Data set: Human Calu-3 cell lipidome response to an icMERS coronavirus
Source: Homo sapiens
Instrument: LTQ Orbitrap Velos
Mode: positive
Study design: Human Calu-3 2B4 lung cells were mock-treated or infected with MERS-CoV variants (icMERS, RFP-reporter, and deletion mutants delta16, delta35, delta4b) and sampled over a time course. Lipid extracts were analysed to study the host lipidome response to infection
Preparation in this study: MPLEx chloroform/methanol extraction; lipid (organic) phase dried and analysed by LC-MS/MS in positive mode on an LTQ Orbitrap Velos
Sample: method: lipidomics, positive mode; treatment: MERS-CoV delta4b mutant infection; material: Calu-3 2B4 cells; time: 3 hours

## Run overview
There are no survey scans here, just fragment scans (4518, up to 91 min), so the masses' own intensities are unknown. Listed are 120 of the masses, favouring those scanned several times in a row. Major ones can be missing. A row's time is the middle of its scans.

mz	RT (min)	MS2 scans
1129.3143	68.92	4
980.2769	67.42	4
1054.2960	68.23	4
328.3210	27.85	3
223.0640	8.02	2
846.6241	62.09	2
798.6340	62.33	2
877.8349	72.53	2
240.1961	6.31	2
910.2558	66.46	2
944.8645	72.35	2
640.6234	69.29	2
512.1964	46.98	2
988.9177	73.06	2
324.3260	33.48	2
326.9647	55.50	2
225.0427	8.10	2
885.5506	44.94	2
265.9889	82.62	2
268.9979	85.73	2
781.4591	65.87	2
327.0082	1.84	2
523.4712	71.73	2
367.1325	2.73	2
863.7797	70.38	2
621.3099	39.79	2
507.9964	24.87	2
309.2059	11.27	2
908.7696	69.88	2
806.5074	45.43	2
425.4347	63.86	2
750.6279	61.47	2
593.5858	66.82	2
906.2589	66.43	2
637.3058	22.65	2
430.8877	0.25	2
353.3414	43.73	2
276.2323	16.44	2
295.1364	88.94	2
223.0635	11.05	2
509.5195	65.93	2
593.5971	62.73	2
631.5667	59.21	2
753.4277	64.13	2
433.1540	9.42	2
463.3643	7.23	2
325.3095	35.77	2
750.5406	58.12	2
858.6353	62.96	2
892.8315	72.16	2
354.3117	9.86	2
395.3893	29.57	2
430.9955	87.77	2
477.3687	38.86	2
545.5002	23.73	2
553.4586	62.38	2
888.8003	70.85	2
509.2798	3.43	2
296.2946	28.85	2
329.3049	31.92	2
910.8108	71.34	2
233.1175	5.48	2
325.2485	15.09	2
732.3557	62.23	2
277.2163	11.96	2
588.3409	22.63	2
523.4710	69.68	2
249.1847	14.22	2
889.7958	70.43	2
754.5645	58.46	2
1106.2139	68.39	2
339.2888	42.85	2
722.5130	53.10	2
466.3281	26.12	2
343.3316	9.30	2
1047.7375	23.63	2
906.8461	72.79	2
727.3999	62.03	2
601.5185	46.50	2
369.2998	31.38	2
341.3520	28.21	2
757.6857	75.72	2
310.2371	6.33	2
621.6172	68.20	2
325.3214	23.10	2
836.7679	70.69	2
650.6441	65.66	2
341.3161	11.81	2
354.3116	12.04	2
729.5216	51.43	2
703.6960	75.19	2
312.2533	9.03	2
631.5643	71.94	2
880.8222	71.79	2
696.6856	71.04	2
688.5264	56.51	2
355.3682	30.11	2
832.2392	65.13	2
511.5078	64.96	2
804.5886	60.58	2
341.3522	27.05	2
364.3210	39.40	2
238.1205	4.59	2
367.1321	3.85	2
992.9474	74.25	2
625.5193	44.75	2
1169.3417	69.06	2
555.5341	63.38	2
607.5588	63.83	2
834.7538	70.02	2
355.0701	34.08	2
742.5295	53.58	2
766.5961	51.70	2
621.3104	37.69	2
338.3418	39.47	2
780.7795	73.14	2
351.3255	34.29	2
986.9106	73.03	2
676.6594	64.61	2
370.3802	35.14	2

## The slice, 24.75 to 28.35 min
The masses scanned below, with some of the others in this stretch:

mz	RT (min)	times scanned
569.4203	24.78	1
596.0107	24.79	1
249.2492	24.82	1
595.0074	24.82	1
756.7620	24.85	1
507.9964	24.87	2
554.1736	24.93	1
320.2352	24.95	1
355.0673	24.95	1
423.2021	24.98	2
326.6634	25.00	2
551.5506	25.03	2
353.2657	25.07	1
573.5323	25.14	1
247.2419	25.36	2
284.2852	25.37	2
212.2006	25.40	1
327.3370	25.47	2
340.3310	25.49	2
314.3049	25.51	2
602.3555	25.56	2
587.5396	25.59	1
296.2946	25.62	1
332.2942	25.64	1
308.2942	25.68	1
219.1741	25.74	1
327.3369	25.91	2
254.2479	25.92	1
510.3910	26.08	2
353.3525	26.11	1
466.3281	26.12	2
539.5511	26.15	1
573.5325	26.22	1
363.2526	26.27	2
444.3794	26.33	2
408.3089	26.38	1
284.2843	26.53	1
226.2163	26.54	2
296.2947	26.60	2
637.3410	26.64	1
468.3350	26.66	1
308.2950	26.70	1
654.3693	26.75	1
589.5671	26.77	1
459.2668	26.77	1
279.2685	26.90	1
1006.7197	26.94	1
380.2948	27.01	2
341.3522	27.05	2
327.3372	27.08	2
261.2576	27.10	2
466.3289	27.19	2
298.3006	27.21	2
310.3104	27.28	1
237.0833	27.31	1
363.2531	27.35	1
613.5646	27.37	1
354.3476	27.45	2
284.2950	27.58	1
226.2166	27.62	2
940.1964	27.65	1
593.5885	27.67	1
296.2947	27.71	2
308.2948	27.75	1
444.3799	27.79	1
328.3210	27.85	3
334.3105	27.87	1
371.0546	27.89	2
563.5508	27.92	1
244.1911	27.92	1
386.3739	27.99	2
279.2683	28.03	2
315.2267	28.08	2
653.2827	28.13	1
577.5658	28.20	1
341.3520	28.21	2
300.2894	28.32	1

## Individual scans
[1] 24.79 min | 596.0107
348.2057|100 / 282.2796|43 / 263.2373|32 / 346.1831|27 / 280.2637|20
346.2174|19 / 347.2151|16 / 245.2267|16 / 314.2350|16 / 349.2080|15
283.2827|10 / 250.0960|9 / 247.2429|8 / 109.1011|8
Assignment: By mass alone: 109.1011 C8H13+. No formula scored well. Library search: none.

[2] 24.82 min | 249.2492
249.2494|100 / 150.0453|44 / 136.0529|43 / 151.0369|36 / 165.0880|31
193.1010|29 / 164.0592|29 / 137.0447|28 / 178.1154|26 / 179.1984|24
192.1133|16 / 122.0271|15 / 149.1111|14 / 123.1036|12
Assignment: No formula scored well. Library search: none.

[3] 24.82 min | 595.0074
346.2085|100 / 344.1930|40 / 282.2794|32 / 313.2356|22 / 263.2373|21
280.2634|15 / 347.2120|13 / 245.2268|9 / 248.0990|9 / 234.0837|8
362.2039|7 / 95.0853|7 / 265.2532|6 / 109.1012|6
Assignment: By mass alone: 109.1012 C8H13+, 95.0853 C7H11+. No formula scored well. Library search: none.

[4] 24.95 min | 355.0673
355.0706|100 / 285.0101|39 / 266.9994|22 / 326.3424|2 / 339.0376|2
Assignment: Reads as siloxane background ion. Confidence 0.95.

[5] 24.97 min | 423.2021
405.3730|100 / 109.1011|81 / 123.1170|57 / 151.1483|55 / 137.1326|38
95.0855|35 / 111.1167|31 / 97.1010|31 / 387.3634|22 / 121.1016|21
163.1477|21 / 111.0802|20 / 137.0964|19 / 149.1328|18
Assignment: By mass alone: 163.1477 C12H19+, 151.1483 C11H19+, 149.1328 C11H17+, 137.1326 C10H17+, 137.0964 C9H13O+, 123.1170 C9H15+, 121.1016 C9H13+, 111.1167 C8H15+, 111.0802 C7H11O+, 109.1011 C8H13+, 97.1010 C7H13+, 95.0855 C7H11+. No formula scored well. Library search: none.

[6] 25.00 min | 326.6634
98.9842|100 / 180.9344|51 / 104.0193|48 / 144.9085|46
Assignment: Reads as inorganic or metal-containing ion. Confidence 0.65.

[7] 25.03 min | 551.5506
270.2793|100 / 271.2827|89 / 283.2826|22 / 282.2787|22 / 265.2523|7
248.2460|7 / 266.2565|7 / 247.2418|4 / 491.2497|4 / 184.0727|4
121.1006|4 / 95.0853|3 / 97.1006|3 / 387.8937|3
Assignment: Tentative composition C35H71N2O2+. Confidence 0.54.
Assigned peaks:
  282.2787 C18H36NO+
  270.2793 C17H36NO+
  265.2523 C18H33O+
  247.2418 C18H31+
Structure candidates for C35H70N2O2 [M+H]+, most likely first:
  N-[(heptadecanoylamino)methyl]heptadecanamide, CCCCCCCCCCCCCCCCC(=O)NCNC(=O)CCCCCCCCCCCCCCCC, p=0.50
  something else, p=0.50

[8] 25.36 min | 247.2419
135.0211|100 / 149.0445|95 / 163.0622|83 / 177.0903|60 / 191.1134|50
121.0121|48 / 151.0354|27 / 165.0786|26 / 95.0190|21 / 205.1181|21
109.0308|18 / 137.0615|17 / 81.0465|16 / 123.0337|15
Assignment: Composition C18H31+; not identified further. A better scan would help confirm this. Much of the strong signal is not assigned to this ion.

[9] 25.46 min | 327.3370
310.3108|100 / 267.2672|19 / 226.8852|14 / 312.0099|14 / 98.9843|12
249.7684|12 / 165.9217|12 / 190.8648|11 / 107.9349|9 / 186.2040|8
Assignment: Tentative composition C20H43N2O+. A better scan would help confirm this. Confidence 0.82.
Assigned peaks:
  310.3108 C20H40NO+ (loss of NH3)

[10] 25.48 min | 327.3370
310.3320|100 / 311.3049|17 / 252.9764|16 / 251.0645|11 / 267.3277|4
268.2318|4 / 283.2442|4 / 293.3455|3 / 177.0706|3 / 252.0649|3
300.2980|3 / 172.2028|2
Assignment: Composition C20H43N2O+; not identified further. A better scan would help confirm this.

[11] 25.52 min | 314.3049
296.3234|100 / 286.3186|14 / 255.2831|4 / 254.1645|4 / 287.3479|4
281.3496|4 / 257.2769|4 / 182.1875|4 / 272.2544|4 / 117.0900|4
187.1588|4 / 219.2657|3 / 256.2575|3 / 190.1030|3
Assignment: Tentative composition C19H40NO2+. Much of the strong signal is not assigned to this ion.

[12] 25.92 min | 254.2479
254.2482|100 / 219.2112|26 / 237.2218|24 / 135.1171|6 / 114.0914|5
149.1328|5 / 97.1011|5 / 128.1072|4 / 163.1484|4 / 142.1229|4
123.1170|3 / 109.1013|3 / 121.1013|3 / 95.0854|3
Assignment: A weak lead: FA 16:1 amide, C16H31NO, [M+H]+. Confidence 0.55.
Assigned peaks:
  254.2482 C16H32NO+ (precursor)
  237.2218 C16H29O+ (loss of NH3)
  219.2112 C16H27+ (loss of H2O + NH3)
  142.1229 C8H16NO+ (loss of C8H16)
  135.1171 C10H15+
  128.1072 C7H14NO+ (loss of C9H18)
  123.1170 C9H15+ (loss of C7H17NO)
  121.1013 C9H13+
  114.0914 C6H12NO+ (loss of C10H20)
  109.1013 C8H13+ (loss of C8H19NO)
  97.1011 C7H13+ (loss of C9H19NO)
  95.0854 C7H11+ (loss of C9H21NO)

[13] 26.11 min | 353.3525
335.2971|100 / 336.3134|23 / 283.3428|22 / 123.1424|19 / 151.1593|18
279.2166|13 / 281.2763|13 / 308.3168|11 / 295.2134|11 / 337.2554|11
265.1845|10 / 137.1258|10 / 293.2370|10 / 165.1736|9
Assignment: Tentative composition C22H45N2O+. A better scan would help confirm this.

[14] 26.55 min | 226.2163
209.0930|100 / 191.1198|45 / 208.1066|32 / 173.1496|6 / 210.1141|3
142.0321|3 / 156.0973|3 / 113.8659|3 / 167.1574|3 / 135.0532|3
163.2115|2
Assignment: Composition C14H28NO+; not identified further. A better scan would help confirm this. Much of the strong signal is not assigned to this ion.

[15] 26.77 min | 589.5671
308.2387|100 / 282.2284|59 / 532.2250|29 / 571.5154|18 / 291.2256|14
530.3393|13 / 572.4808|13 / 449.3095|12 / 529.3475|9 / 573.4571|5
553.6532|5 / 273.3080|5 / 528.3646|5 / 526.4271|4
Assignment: Tentative composition C38H73N2O2+. A better scan would help confirm this.

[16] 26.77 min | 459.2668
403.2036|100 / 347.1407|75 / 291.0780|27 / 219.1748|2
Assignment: Tentative composition C27H40O4P+. Confidence 0.54.
Assigned peaks:
  403.2036 C23H32O4P+ (loss of C4H8)
  347.1407 C19H24O4P+ (loss of C8H16)
  291.0780 C15H16O4P+ (loss of C12H24)

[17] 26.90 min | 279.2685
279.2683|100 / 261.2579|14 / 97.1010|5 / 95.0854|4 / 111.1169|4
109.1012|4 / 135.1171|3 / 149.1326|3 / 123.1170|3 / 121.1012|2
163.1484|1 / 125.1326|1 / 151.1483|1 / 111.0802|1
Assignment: A weak lead: FA 19:1, C19H36O2, [M+H-H2O]+. Confidence 0.52.
Assigned peaks:
  279.2683 C19H35O+ (precursor)
  261.2579 C19H33+ (loss of H2O)
  163.1484 C12H19+ (loss of C7H16O)
  151.1483 C11H19+ (loss of C8H16O)
  149.1326 C11H17+ (loss of C8H18O)
  135.1171 C10H15+ (loss of C9H20O)
  125.1326 C9H17+ (loss of C10H18O)
  123.1170 C9H15+ (loss of C10H20O)
  121.1012 C9H13+ (loss of C10H22O)
  111.1169 C8H15+ (loss of C11H20O)
  111.0802 C7H11O+ (loss of C12H24)
  109.1012 C8H13+ (loss of C11H22O)
  97.1010 C7H13+ (loss of C12H22O)
  95.0854 C7H11+ (loss of C12H24O)

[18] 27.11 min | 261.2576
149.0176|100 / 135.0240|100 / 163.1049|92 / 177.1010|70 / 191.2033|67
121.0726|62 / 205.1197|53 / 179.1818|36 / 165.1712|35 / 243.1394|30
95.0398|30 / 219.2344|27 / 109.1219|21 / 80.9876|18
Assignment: Composition C19H33+; not identified further. A better scan would help confirm this. Much of the strong signal is not assigned to this ion.

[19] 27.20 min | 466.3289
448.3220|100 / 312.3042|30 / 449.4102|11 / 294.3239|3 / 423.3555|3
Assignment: Composition C23H49NO6P+; not identified further. A better scan would help confirm this.

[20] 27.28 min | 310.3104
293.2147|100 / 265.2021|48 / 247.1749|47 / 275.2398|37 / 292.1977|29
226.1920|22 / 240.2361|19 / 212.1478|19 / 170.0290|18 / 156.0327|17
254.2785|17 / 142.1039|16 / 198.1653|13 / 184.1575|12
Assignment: Tentative composition C20H40NO+. A better scan would help confirm this.

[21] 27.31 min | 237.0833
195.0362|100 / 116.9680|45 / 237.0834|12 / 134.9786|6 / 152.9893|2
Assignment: Reads as inorganic or metal-containing ion. Confidence 0.93.

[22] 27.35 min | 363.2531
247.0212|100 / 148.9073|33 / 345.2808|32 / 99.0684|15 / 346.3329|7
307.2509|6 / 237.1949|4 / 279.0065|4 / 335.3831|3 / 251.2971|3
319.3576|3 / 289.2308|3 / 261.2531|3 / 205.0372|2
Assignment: Composition C22H35O4+; not identified further. A better scan would help confirm this. Much of the strong signal is not assigned to this ion.

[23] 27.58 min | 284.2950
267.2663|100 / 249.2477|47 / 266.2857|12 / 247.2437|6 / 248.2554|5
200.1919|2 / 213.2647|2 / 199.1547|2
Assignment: Tentative composition C18H38NO+.

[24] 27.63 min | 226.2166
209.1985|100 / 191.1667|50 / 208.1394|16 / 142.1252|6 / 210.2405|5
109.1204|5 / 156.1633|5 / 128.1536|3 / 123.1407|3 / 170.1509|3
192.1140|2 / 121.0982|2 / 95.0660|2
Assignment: Composition C14H28NO+; not identified further. A better scan would help confirm this. Much of the strong signal is not assigned to this ion.

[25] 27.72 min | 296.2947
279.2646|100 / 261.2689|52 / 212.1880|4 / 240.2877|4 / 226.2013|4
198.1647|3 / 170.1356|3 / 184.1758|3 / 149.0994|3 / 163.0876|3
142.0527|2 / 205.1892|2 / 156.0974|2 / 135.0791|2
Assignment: Composition C19H38NO+; not identified further. A better scan would help confirm this.

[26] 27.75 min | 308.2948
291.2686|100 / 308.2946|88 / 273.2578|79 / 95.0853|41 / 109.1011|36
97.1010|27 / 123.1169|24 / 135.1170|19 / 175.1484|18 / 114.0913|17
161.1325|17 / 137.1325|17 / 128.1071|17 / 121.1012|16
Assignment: Likely the lipid FA 20:2 amide (C20H37NO, [M+H]+). Confidence 0.88.
Assigned peaks:
  308.2946 C20H38NO+ (precursor)
  291.2686 C20H35O+ (loss of NH3)
  273.2578 C20H33+ (loss of H2O + NH3)
  161.1325 C12H17+
  137.1325 C10H17+ (loss of C10H21NO)
  135.1170 C10H15+ (loss of C10H23NO)
  128.1071 C7H14NO+ (loss of C13H24)
  123.1169 C9H15+ (loss of C11H23NO)
  121.1012 C9H13+ (loss of C11H25NO)
  114.0913 C6H12NO+ (loss of C14H26)
  109.1011 C8H13+ (loss of C12H25NO)
  97.1010 C7H13+
  95.0853 C7H11+

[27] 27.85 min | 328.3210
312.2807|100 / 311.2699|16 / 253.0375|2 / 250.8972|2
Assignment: Composition C20H42NO2+; not identified further. Much of the strong signal is not assigned to this ion.

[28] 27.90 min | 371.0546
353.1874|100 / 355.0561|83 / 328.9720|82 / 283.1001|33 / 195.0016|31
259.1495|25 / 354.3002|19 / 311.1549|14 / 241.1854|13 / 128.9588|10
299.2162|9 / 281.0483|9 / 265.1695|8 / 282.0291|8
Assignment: Reads as metal adduct ion. A better scan would help confirm this. Confidence 0.75.

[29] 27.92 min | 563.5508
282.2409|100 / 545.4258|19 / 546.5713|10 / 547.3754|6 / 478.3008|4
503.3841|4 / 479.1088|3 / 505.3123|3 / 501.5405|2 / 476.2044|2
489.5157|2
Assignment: Tentative composition C36H71N2O2+. Another ion of the same compound would help confirm this.

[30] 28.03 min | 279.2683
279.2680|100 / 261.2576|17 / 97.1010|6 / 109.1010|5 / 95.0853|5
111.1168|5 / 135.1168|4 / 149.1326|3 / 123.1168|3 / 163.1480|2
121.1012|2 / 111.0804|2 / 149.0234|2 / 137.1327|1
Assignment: A weak lead: FA 19:1, C19H36O2, [M+H-H2O]+. Confidence 0.52.
Assigned peaks:
  279.2680 C19H35O+ (precursor)
  261.2576 C19H33+ (loss of H2O)
  163.1480 C12H19+ (loss of C7H16O)
  149.1326 C11H17+ (loss of C8H18O)
  137.1327 C10H17+ (loss of C9H18O)
  135.1168 C10H15+ (loss of C9H20O)
  123.1168 C9H15+ (loss of C10H20O)
  121.1012 C9H13+ (loss of C10H22O)
  111.1168 C8H15+ (loss of C11H20O)
  111.0804 C7H11O+ (loss of C12H24)
  109.1010 C8H13+ (loss of C11H22O)
  97.1010 C7H13+ (loss of C12H22O)
  95.0853 C7H11+ (loss of C12H24O)

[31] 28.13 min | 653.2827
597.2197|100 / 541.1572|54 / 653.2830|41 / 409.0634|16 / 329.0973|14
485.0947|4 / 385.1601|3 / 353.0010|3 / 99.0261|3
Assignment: Neutral losses: C4H8 to 597.2197. Formula candidates: C36H40F3N2O6+ 0.89. The first would be C36H39F3N2O6 as [M+H]+. If C36H40F3N2O6+: fragment formulas: 597.2197 C32H32F3N2O6+, 541.1572 C28H24F3N2O6+. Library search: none.

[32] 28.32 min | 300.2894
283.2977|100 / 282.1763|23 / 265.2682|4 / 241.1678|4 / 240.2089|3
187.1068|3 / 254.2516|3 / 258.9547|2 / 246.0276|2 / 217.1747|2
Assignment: Composition C18H38NO2+; not identified further. Much of the strong signal is not assigned to this ion.

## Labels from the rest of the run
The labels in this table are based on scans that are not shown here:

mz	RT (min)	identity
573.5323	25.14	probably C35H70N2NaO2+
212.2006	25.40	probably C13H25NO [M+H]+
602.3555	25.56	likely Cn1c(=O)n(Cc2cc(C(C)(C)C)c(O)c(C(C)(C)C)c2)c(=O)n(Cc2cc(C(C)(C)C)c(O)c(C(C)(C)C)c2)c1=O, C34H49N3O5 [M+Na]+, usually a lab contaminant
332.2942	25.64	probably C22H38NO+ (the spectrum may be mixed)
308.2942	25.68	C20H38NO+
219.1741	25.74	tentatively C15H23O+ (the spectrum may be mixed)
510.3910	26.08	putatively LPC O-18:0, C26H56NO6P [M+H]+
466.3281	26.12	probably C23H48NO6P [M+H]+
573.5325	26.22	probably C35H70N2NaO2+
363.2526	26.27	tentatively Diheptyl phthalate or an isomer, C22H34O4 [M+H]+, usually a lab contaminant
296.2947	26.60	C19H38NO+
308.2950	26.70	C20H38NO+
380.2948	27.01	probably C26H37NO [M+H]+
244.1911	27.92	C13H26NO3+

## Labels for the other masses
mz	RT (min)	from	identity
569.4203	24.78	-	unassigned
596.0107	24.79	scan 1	unassigned
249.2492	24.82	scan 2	unassigned
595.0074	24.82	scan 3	unassigned
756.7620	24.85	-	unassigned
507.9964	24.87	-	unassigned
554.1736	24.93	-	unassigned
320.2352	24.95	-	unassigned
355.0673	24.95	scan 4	probably a siloxane background ion
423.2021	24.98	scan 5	unassigned
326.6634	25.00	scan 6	probably an inorganic or metal-containing ion
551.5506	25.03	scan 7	tentatively C35H71N2O2+
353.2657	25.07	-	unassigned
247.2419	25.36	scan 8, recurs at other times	probably C18H31+ (the spectrum may be mixed) (perhaps background, or a peak's tail)
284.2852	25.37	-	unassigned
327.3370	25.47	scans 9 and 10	tentatively C20H43N2O+
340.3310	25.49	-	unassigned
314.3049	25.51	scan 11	tentatively C19H40NO2+ (the spectrum may be mixed)
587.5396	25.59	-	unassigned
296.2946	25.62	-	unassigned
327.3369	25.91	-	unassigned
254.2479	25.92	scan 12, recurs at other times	tentatively FA 16:1 amide, C16H31NO [M+H]+ (perhaps background, or a peak's tail)
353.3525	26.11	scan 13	tentatively C22H45N2O+
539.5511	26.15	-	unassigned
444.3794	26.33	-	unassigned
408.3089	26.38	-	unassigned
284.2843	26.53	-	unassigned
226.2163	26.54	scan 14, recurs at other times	probably C14H28NO+ (the spectrum may be mixed) (perhaps background, or a peak's tail)
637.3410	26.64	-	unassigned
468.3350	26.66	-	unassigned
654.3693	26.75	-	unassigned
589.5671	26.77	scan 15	tentatively C38H73N2O2+
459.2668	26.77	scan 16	tentatively C27H40O4P+
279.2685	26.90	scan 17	tentatively FA 19:1, C19H36O2 [M+H-H2O]+
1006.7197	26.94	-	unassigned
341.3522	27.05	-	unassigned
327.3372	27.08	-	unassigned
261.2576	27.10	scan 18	probably C19H33+ (the spectrum may be mixed)
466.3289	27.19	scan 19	probably C23H49NO6P+
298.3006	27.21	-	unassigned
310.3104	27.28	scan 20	tentatively C20H40NO+
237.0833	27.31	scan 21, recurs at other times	probably an inorganic or metal-containing ion (perhaps background, or a peak's tail)
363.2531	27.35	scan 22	probably C22H35O4+ (the spectrum may be mixed)
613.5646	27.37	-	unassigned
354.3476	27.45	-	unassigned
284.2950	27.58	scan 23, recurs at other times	tentatively C18H38NO+ (perhaps background, or a peak's tail)
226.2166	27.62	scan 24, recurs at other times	probably C14H28NO+ (the spectrum may be mixed) (perhaps background, or a peak's tail)
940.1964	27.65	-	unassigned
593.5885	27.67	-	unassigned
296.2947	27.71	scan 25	probably C19H38NO+
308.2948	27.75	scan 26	likely FA 20:2 amide, C20H37NO [M+H]+
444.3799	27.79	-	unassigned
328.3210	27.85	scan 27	probably C20H42NO2+ (the spectrum may be mixed)
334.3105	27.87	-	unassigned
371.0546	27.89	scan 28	probably a metal adduct ion
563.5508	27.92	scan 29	tentatively C36H71N2O2+
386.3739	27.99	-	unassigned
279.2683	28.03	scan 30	tentatively FA 19:1, C19H36O2 [M+H-H2O]+
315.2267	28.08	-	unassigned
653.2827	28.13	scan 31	unassigned
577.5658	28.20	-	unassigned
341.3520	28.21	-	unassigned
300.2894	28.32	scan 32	probably C18H38NO2+ (the spectrum may be mixed)